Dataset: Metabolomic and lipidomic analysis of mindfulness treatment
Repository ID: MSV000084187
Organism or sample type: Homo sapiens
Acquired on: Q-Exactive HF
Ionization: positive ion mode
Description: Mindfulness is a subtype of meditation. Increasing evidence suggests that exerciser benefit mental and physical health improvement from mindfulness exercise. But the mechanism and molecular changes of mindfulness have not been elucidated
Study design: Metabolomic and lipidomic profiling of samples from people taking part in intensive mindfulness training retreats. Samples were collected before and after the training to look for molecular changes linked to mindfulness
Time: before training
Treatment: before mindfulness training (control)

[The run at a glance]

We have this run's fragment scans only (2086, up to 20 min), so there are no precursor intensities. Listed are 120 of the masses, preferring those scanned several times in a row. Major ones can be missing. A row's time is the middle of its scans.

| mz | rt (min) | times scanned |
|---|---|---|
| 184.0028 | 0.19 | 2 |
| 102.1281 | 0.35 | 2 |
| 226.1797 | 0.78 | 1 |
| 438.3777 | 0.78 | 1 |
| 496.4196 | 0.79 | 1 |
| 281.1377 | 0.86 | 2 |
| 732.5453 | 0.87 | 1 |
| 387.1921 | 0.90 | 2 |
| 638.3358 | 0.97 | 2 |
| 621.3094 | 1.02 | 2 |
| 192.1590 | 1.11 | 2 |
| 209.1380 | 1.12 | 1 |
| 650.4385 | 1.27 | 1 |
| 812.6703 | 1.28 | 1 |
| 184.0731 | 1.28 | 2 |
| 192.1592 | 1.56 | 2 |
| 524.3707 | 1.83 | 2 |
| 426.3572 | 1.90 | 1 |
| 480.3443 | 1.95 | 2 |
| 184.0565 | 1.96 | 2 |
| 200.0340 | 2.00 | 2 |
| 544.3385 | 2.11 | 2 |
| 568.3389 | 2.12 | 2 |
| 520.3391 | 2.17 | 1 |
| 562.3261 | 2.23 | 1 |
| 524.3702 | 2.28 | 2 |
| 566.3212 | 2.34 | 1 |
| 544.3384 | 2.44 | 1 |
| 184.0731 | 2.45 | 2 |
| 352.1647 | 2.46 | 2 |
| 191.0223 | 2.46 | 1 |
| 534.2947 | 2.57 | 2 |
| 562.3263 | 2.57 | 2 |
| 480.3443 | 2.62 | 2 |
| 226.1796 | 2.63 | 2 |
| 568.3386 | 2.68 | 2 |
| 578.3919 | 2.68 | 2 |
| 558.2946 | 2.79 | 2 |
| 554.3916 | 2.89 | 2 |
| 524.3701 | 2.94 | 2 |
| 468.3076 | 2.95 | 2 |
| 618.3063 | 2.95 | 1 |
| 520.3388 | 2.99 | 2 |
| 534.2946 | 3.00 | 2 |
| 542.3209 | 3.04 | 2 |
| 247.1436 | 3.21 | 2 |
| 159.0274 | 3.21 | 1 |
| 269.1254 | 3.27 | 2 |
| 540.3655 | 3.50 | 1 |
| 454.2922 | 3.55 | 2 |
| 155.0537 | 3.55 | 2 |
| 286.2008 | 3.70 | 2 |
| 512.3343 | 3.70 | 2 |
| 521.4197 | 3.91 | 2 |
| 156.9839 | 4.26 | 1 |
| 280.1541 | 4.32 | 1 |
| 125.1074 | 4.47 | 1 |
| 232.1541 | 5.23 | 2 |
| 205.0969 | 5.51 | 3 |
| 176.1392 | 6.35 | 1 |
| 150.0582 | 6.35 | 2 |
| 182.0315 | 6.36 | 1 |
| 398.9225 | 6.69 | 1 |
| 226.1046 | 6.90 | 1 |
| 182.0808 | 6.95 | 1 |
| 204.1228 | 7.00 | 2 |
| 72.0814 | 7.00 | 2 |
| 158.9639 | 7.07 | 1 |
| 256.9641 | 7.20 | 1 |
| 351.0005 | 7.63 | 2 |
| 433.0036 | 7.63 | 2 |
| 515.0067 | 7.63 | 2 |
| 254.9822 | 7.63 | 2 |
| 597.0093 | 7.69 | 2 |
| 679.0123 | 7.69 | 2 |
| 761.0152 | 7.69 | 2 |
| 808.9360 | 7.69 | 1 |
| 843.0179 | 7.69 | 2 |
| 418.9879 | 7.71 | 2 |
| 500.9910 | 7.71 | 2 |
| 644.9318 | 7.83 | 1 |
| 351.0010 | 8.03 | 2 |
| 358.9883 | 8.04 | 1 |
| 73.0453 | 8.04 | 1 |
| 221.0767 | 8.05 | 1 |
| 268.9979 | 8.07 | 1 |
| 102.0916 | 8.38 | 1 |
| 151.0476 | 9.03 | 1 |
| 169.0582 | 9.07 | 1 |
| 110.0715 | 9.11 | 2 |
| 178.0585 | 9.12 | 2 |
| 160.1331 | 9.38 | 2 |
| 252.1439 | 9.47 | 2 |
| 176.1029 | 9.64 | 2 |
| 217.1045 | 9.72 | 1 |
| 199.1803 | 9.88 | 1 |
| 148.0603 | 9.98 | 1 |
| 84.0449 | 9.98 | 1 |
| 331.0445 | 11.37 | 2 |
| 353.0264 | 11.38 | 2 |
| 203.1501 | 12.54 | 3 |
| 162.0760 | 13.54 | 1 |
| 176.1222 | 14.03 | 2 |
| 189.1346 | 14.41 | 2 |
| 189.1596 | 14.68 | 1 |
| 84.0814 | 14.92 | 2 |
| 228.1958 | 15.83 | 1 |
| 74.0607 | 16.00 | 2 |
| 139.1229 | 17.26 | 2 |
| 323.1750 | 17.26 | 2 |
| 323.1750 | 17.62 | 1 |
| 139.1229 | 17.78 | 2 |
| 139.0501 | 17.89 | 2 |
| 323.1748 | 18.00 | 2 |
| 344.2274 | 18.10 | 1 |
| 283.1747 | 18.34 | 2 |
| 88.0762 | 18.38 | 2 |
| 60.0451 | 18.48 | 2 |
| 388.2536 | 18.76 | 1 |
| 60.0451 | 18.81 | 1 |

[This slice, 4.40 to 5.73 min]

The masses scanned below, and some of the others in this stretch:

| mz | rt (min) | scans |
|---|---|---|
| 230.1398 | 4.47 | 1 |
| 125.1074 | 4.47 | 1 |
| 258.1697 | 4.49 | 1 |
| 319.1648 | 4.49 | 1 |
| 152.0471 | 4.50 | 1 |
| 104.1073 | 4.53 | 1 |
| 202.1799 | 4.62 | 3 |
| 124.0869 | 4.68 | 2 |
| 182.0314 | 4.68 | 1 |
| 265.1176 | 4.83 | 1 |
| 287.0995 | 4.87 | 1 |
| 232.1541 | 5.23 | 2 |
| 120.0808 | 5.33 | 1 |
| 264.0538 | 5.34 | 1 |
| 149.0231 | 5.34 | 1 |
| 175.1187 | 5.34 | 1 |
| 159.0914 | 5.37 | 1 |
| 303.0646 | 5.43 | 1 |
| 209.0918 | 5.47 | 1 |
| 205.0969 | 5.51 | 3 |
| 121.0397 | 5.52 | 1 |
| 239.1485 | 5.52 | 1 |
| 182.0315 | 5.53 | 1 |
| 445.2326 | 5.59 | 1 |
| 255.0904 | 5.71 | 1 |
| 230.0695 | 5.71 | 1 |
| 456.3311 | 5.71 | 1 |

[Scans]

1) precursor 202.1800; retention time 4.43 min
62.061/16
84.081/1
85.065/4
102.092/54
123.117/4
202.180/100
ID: [M+H]+ of 4-Hydroxy-1-(2-hydroxyethyl)-2,2,6,6-tetramethylpiperidine (C11H23NO2); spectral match. C(O)CN1C(C)(C)CC(O)CC1(C)C.
Fragment ions: m/z 202.180 C11H24NO2+ precursor | m/z 123.117 C9H15+ | m/z 102.092 C5H12NO+ (C6H12O lost) | m/z 85.065 C5H9O+ (C6H15NO lost) | m/z 84.081 C5H10N+ tetrahydropyridinium (piperidine type) | m/z 62.061 C2H8NO+ (C9H16O lost)

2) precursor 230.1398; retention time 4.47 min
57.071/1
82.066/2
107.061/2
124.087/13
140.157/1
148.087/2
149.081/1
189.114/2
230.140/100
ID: Composition C12H16N5+; not identified further. Likely class: Diazines.
Fragment ions: m/z 230.140 C12H16N5+ precursor | m/z 189.114 C10H13N4+ (C2H3N lost) | m/z 148.087 C8H10N3+ (C4H6N2 lost) | m/z 124.087 C6H10N3+ (C6H6N2 lost) | m/z 107.061 C6H7N2+ (C6H9N3 lost) | m/z 82.066 C5H8N+ (C7H8N4 lost) | m/z 57.071 C4H9+ (C8H7N5 lost)

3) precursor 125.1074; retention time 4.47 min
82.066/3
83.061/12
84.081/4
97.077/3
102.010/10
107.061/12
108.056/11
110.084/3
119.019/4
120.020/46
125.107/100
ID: Best ion formula, uncertain: C7H13N2+. This spectrum alone may not be enough to confirm it.

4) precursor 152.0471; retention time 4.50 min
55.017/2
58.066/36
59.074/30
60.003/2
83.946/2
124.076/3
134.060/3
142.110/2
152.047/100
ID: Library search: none. Tentative formulas, best first: C4H11NO3P+, score 0.18. Low-mass fragments fit 58.066 C3H8N+.

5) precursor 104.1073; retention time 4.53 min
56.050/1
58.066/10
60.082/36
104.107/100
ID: Best ion formula, uncertain: C5H14NO+. Likely class: Organonitrogen compounds.
Fragment ions: m/z 104.107 C5H14NO+ precursor | m/z 60.082 C3H10N+ (C2H4O lost) | m/z 58.066 C3H8N+ (C2H6O lost)

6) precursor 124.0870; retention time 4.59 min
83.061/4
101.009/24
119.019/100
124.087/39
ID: Composition C6H10N3+; not identified further. Possibly formed in the source. Much of the strong signal is not assigned to this ion.

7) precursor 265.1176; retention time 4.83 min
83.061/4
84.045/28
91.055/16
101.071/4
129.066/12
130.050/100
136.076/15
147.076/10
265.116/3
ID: Neutral formula C13H16N2O4 ([M+H]+); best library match Phenylacetylglutamine, SMILES N=C(O)CCC(N=C(O)Cc1ccccc1)C(=O)O. Class: Organic acids and derivatives > Carboxylic acids and derivatives.
Fragment ions: m/z 265.116 C13H17N2O4+ precursor | m/z 147.076 C5H11N2O3+ (C8H6O lost) | m/z 136.076 C8H10NO+ (piece *N=C(O)Cc1ccccc1) | m/z 130.050 C5H8NO3+ (piece *C(CCC(=N)O)C(=O)O) | m/z 129.066 C5H9N2O2+ (C8H8O2 lost) | m/z 101.071 C4H9N2O+ (C9H8O3 lost) | m/z 91.055 C7H7+ benzyl/tropylium | m/z 84.045 C4H6NO+ (C9H11NO3 lost) | m/z 83.061 C4H7N2+ (C9H10O4 lost)

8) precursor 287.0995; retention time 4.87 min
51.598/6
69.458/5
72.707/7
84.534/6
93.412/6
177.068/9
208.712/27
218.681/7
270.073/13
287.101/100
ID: Appears at about the same time as scan 7, and the two masses fit one molecule, C13H16N2O4, as [M+H]+ there and [M+Na]+ here. The ion is then C13H16N2NaO4+.

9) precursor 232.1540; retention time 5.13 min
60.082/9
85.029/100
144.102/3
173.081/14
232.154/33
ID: CAR 4:0, C11H21NO4, [M+H]+; acylcarnitine by its class-specific fragments.
Fragment ions: m/z 232.154 C11H22NO4+ precursor | m/z 173.081 C8H13O4+ (C3H9N lost) | m/z 85.029 C4H5O2+ (C7H17NO2 lost) | m/z 60.082 C3H10N+ (C8H12O4 lost)

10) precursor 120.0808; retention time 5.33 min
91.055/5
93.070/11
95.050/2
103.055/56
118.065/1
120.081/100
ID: Putatively Phenylethanolamine (C8H11NO, [M+H-H2O]+): NCC(O)c1ccccc1. (Organonitrogen compounds).
Fragment ions: m/z 120.081 C8H10N+ precursor | m/z 103.055 C8H7+ (NH3 lost) | m/z 93.070 C7H9+ (HCN lost) | m/z 91.055 C7H7+ benzyl/tropylium

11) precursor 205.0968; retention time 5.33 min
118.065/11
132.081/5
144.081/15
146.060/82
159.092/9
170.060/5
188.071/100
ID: [M+H]+ of Tryptophan (C11H12N2O2); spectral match. NC(Cc1c[nH]c2ccccc12)C(=O)O The isomer O=C(O)CNCc1c[nH]c2ccccc12 fits about as well. Class: Organoheterocyclic compounds > Indoles and derivatives.
Fragment ions: m/z 188.071 C11H10NO2+ (NH3 lost) | m/z 170.060 C11H8NO+ (H2O + NH3 lost) | m/z 159.092 C10H11N2+ (CH2O2 lost) | m/z 146.060 C9H8NO+ (C2H5NO lost) | m/z 144.081 C10H10N+ (CH3NO2 lost) | m/z 132.081 C9H10N+ (C2H3NO2 lost) | m/z 118.065 C8H8N+ (C3H5NO2 lost)

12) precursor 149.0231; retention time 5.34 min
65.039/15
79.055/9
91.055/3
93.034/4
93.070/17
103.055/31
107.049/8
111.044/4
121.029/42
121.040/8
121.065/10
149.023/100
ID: Composition C8H5O3+; not identified further.

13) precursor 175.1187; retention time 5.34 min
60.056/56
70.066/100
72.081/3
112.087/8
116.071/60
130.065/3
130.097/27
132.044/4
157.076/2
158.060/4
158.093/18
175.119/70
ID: [M+H]+ of Arginine (C6H14N4O2); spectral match. N=C(N)NCCCC(N)C(=O)O.
Fragment ions: m/z 175.119 C6H15N4O2+ precursor | m/z 158.093 C6H12N3O2+ (NH3 lost) | m/z 130.097 C5H12N3O+ (CH3NO lost) | m/z 116.071 C5H10NO2+ (piece *CCCC(N)C(=O)O) | m/z 112.087 C5H10N3+ (CH5NO2 lost) | m/z 72.081 C4H10N+ (C2H5N3O2 lost) | m/z 70.066 C4H8N+ (C2H7N3O2 lost)

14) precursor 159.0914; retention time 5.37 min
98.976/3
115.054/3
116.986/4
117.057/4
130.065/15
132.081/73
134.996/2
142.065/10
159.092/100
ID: C10H11N2+; most likely C10H10N2 as [M+H]+. No structure assigned.
Possible structures for C10H10N2 [M+H]+ (probability): 1,2,3,4-tetrahydropyrrolo[2,3-b]indole, c1ccc2c3c([nH]c2c1)NCC3, p=15% | not listed, p=85%
Fragment ions: m/z 159.092 C10H11N2+ precursor | m/z 142.065 C10H8N+ (NH3 lost) | m/z 132.081 C9H10N+ (HCN lost) | m/z 130.065 C9H8N+ (CH3N lost) | m/z 115.054 C9H7+ (CH4N2 lost)

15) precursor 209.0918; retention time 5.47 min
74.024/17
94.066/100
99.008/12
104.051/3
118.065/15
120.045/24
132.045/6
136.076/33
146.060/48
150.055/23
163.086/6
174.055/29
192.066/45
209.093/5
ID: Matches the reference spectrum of Kynurenine. Formula C10H12N2O3, ion [M+H]+, structure Nc1ccccc1C(=O)CC(N)C(=O)O. Belongs to Organooxygen compounds.
Fragment ions: m/z 209.093 C10H13N2O3+ precursor | m/z 192.066 C10H10NO3+ (NH3 lost) | m/z 174.055 C10H8NO2+ (H2O + NH3 lost) | m/z 150.055 C8H8NO2+ (C2H5NO lost) | m/z 146.060 C9H8NO+ (CH5NO2 lost) | m/z 136.076 C8H10NO+ (piece *CC(=O)c1ccccc1N) | m/z 132.045 C8H6NO+ (C2H7NO2 lost) | m/z 120.045 C7H6NO+ (piece *C(=O)c1ccccc1N) | m/z 118.065 C8H8N+ (C2H5NO3 lost) | m/z 104.051 C7H6N+ (C3H7NO3 lost) | m/z 99.008 C4H3O3+ (C6H10N2 lost) | m/z 94.066 C6H8N+ (piece *c1ccccc1N) | m/z 74.024 C2H4NO2+ (C8H9NO lost)

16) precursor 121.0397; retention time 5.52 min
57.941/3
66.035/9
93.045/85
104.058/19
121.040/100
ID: Best ion formula, uncertain: C6H5N2O+.
Fragment ions: m/z 121.040 C6H5N2O+ precursor | m/z 93.045 C5H5N2+ (CO lost) | m/z 66.035 C4H4N+ (C2HNO lost)

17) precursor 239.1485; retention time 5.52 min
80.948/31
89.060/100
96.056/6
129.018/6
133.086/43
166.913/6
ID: Likely pentaethylene glycol, OCCOCCOCCOCCOCCO or a close isomer (C10H22O6, [M+H]+).
Possible structures for C10H22O6 [M+H]+ (probability): pentaethylene glycol, OCCOCCOCCOCCOCCO, p=44% | not listed, p=56%
Fragment ions: m/z 133.086 C6H13O3+ (C4H10O3 lost) | m/z 89.060 C4H9O2+ (C6H14O4 lost)

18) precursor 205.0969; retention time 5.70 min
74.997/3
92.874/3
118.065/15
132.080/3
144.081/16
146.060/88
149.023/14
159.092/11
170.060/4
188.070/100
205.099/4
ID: [M+H]+ of Tryptophan (C11H12N2O2); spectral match. NC(Cc1c[nH]c2ccccc12)C(=O)O The spectrum does not separate it from O=C(O)CNCc1c[nH]c2ccccc12. Compound class: Organoheterocyclic compounds > Indoles and derivatives.
Fragment ions: m/z 205.099 C11H13N2O2+ precursor | m/z 188.070 C11H10NO2+ (NH3 lost) | m/z 159.092 C10H11N2+ (CH2O2 lost) | m/z 146.060 C9H8NO+ (C2H5NO lost) | m/z 144.081 C10H10N+ (CH3NO2 lost) | m/z 132.080 C9H10N+ (C2H3NO2 lost) | m/z 118.065 C8H8N+ (C3H5NO2 lost)

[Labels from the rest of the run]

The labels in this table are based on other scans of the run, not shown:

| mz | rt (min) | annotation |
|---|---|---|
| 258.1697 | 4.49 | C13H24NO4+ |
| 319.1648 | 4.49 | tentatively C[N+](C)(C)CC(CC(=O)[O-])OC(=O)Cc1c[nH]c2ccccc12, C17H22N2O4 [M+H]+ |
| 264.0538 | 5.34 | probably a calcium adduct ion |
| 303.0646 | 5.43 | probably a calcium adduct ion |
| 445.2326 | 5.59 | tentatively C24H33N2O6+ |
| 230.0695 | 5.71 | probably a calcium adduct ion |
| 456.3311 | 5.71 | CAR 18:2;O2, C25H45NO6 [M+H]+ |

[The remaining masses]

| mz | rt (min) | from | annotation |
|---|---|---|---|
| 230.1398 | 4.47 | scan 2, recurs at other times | C12H16N5+ (perhaps background, or a peak's tail) |
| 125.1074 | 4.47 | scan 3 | tentatively C7H13N2+ |
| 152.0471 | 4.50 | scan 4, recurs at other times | unlabelled (perhaps background, or a peak's tail) |
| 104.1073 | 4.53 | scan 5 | tentatively C5H14NO+ |
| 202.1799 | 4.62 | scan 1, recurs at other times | putatively 4-Hydroxy-1-(2-hydroxyethyl)-2,2,6,6-tetramethylpiperidine, C11H23NO2 [M+H]+, usually a lab contaminant (perhaps background, or a peak's tail) |
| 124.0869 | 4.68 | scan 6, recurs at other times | probably C6H10N3+ (the spectrum may be mixed) (perhaps background, or a peak's tail) |
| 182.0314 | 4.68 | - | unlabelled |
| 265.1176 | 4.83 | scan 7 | putatively Phenylacetylglutamine, C13H16N2O4 [M+H]+ |
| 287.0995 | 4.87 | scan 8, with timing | probably [M+Na]+ of the molecule that gives 265.1176 (putatively Phenylacetylglutamine) |
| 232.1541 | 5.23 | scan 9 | CAR 4:0, C11H21NO4 [M+H]+ |
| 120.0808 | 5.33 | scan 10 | putatively Phenylethanolamine, C8H11NO [M+H-H2O]+ |
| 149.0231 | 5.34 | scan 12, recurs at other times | probably C8H5O3+ (perhaps background, or a peak's tail) |
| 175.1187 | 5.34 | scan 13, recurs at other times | putatively Arginine, C6H14N4O2 [M+H]+ (perhaps background, or a peak's tail) |
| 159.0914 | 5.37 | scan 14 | probably C10H10N2 [M+H]+ |
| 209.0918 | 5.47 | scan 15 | putatively Kynurenine, C10H12N2O3 [M+H]+ |
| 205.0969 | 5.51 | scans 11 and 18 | putatively Tryptophan or an isomer, C11H12N2O2 [M+H]+ |
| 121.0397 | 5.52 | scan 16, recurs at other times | tentatively C6H5N2O+ (perhaps background, or a peak's tail) |
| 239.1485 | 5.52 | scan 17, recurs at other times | likely pentaethylene glycol or an isomer, C10H22O6 [M+H]+, usually a lab contaminant (perhaps background, or a peak's tail) |
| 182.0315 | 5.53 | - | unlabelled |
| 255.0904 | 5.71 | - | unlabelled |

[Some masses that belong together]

- At 4.83 min, 2 masses probably come from one molecule, putatively Phenylacetylglutamine (C13H16N2O4): 265.1176 [M+H]+ and 287.0995 [M+Na]+.